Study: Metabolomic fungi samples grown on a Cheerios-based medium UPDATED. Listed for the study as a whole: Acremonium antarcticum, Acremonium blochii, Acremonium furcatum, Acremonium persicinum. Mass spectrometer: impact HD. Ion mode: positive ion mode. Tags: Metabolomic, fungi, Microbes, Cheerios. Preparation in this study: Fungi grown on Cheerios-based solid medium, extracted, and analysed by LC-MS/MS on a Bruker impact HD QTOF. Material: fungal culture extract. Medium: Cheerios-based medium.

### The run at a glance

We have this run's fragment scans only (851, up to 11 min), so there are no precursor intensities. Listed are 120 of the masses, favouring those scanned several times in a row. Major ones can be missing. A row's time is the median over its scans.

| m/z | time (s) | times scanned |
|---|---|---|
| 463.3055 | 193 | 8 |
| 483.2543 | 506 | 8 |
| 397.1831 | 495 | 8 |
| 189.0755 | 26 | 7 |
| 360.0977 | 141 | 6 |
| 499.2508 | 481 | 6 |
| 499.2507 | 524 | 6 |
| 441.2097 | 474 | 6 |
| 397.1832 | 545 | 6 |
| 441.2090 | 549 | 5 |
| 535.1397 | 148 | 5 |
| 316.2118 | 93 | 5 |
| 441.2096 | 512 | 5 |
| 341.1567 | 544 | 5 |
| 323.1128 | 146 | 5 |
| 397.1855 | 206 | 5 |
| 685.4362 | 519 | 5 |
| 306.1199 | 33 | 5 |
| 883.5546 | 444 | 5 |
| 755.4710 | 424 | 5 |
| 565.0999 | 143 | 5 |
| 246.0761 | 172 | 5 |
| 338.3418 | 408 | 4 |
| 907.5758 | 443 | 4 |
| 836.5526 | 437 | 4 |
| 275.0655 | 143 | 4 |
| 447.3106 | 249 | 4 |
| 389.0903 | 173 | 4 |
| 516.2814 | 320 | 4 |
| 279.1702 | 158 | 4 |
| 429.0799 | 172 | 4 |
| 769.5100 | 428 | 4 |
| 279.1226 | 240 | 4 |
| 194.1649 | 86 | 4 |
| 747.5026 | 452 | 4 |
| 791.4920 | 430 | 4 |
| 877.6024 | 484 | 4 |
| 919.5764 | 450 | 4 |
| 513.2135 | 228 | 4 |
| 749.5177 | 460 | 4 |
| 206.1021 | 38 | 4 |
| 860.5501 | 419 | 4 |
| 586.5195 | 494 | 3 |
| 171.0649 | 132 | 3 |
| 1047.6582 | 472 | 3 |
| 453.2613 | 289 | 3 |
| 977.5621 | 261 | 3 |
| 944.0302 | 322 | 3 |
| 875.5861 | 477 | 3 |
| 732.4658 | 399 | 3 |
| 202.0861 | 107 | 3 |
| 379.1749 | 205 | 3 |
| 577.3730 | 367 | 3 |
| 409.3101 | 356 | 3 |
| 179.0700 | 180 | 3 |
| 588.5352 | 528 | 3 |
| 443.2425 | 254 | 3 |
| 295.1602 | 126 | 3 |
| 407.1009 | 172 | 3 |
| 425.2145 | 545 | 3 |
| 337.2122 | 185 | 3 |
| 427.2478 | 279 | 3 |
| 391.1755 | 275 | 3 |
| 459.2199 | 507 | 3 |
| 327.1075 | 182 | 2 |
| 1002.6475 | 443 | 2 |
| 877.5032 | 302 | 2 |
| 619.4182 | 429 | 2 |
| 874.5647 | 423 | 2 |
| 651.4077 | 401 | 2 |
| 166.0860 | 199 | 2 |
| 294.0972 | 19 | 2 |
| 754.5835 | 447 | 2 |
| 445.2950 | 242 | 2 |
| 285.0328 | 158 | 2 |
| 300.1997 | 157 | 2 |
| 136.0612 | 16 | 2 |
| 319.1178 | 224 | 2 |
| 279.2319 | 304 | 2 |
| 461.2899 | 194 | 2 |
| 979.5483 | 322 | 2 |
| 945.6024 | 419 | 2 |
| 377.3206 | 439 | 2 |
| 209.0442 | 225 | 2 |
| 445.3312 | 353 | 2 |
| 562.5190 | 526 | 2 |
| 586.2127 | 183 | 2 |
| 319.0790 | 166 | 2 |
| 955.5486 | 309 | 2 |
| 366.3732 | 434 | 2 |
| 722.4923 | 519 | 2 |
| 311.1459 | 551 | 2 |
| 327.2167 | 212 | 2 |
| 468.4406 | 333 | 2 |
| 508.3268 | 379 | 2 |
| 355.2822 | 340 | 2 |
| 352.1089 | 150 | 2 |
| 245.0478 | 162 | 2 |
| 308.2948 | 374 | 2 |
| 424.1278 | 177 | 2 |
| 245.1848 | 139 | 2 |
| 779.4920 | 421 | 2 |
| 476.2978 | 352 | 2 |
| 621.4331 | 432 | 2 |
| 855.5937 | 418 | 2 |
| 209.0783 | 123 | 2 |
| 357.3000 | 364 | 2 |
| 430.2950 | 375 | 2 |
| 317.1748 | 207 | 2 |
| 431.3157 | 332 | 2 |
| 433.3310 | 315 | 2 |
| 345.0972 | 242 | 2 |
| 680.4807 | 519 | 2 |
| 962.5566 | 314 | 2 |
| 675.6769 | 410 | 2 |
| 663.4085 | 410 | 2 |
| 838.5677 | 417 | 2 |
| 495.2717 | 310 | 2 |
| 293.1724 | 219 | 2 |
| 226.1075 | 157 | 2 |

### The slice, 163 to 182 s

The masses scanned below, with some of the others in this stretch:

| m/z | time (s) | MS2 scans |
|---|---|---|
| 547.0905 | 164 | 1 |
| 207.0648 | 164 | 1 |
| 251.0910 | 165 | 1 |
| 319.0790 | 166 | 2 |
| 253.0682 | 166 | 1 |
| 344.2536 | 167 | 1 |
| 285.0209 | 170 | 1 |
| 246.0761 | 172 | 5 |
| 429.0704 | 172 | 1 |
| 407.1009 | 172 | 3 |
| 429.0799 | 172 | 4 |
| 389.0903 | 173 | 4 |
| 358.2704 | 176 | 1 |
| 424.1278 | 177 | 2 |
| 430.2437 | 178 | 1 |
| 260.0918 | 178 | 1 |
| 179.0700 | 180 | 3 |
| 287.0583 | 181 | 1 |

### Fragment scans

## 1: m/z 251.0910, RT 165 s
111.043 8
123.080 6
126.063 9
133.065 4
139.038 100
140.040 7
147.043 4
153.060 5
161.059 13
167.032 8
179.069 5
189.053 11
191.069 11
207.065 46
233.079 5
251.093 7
Composition C13H15O5+; not identified further. Confidence 0.94.
Ranked candidates for C13H14O5 [M+H]+: 2-(2'-hydroxypropyl)-5-methyl-7,8-dihydroxy-chromone, Cc1cc(O)c(O)c2oc(CC(C)O)cc(=O)c12, p=0.19; not listed, p=0.81

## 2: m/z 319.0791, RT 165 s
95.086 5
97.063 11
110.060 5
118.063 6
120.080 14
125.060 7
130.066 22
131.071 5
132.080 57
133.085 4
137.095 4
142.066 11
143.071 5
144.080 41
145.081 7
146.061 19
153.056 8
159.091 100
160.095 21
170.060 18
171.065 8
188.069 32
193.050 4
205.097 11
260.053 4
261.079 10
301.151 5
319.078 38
By mass alone: 144.080 C10H10N+, 142.066 C10H8N+, 132.080 C9H10N+, 130.066 C9H8N+, 125.060 C7H9O2+. Possible markers: 130.066 (indole methylene).

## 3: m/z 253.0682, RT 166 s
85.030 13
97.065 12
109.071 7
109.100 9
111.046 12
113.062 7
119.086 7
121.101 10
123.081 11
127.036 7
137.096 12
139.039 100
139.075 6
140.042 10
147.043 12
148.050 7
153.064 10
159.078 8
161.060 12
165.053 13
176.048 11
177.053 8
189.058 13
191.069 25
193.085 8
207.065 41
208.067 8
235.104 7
Tentative composition C10H14NaO6+. Confidence 0.82.

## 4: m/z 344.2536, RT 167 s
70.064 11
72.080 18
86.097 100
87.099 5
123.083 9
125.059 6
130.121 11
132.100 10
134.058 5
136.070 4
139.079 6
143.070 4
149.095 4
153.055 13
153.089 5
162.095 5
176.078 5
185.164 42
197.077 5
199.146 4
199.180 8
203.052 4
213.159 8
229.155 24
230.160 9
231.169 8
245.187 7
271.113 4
By mass alone: 86.097 C5H12N+, 72.080 C4H10N+. Possible markers: 86.097 (leucine or isoleucine immonium). Candidate ion formulas, none certain: C17H34N3O4+ 0.11.

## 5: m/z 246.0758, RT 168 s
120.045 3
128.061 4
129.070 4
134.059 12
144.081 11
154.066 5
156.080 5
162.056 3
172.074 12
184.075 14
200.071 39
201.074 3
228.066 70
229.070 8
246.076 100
Ion C13H12NO4+, likely [M+H]+ of C13H11NO4; structure open. Confidence 0.99.

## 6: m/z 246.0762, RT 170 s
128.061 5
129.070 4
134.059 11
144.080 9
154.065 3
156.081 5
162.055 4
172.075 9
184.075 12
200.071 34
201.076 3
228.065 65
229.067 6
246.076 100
Ion C13H12NO4+, likely [M+H]+ of C13H11NO4; structure open. Confidence 0.99.

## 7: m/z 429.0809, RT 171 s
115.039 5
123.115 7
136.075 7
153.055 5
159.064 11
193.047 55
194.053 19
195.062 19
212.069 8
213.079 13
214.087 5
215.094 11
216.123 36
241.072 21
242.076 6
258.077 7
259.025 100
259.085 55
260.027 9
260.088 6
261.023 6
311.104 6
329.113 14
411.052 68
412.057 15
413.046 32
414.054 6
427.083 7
By mass alone: 153.055 C8H9O3+, 115.039 C5H7O3+.

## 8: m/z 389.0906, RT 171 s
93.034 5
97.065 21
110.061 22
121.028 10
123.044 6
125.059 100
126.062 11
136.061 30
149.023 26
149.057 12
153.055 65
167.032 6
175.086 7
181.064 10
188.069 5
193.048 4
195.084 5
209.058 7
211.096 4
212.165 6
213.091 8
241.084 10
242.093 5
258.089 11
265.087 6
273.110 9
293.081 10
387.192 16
By mass alone: 153.055 C8H9O3+, 123.044 C7H7O2+, 110.061 C6H8NO+, 97.065 C6H9O+.

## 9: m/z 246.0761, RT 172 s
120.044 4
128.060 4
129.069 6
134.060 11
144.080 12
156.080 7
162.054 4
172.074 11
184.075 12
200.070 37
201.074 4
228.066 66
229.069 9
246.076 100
Ion C13H12NO4+, likely [M+H]+ of C13H11NO4; structure open. Confidence 0.99.

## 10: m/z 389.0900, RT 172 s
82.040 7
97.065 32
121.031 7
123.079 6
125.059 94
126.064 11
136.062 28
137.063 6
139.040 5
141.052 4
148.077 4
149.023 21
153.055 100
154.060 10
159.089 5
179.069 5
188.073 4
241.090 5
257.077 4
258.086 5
By mass alone: 153.055 C8H9O3+, 97.065 C6H9O+.

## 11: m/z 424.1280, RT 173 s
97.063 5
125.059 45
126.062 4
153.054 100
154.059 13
No confident match or formula.

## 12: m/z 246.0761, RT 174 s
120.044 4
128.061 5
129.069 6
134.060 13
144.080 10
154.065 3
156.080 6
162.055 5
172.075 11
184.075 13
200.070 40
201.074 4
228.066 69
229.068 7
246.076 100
Ion C13H12NO4+, likely [M+H]+ of C13H11NO4; structure open. Confidence 0.99.

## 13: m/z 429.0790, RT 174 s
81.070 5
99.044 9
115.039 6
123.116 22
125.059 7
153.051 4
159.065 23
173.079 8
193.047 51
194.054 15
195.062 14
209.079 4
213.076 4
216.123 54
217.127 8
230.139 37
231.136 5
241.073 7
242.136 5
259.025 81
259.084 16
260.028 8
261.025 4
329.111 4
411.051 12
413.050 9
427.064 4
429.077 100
By mass alone: 123.116 C9H15+, 115.039 C5H7O3+, 99.044 C5H7O2+, 81.070 C6H9+.

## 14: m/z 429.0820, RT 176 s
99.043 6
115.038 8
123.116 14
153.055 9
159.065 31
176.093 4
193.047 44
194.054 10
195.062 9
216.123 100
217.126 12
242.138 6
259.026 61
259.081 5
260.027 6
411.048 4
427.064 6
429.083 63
By mass alone: 153.055 C8H9O3+, 123.116 C9H15+, 115.038 C5H7O3+.

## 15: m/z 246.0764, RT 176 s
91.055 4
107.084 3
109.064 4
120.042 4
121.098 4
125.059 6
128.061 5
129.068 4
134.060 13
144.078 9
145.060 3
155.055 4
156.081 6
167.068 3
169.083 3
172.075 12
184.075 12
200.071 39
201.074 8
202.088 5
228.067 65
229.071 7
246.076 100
Precursor loses CH2O2 to 200.071, C2H2O3 to 172.075. Ion C13H12NO4+, likely [M+H]+ of C13H11NO4; structure open.

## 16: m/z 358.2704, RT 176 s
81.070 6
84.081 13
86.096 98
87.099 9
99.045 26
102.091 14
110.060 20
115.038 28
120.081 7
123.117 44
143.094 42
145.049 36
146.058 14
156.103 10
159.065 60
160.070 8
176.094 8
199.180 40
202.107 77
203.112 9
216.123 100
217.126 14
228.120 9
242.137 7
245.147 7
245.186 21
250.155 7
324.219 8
By mass alone: 123.117 C9H15+, 115.038 C5H7O3+, 110.060 C6H8NO+, 86.096 C5H12N+, 84.081 C5H10N+. Possible markers: 86.096 (leucine or isoleucine immonium). Candidate ion formulas, none certain: C18H36N3O4+ 0.34.

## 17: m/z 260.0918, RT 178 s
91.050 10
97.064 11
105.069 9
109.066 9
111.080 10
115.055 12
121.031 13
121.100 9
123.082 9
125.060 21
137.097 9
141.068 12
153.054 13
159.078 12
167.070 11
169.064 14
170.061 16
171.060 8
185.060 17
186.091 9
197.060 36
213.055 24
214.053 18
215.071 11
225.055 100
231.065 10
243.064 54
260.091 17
Precursor loses NH3 to 243.064, H2O + NH3 to 225.055, CH3NO to 215.071, C2H5NO2 to 185.060. Tentative composition C14H14NO4+. Confidence 0.84.

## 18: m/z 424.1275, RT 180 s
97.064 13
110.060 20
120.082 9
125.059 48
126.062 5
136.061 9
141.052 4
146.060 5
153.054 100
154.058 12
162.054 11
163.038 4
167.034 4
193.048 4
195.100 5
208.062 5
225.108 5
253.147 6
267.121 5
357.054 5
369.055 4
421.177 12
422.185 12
Tentative composition C16H26NO10S+. Confidence 0.56.

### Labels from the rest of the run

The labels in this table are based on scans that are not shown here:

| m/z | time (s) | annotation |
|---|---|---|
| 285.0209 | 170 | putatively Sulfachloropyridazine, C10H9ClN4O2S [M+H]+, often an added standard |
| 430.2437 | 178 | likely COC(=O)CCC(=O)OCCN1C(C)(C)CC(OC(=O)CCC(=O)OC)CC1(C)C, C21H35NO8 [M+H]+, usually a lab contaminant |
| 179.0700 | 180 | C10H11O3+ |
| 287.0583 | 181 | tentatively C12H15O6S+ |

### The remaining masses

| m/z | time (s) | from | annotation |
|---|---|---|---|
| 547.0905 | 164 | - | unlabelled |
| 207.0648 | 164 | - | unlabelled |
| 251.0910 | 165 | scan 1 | C13H15O5+ |
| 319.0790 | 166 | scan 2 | unlabelled |
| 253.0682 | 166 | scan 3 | tentatively C10H14NaO6+ |
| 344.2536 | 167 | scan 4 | unlabelled |
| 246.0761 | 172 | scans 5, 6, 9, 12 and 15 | probably C13H11NO4 [M+H]+ |
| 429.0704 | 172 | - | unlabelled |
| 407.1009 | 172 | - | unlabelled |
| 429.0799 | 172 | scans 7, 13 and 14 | unlabelled |
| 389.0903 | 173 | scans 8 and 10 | unlabelled |
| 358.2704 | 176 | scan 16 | unlabelled |
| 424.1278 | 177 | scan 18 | tentatively C16H26NO10S+ |
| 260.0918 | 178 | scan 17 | tentatively C14H14NO4+ |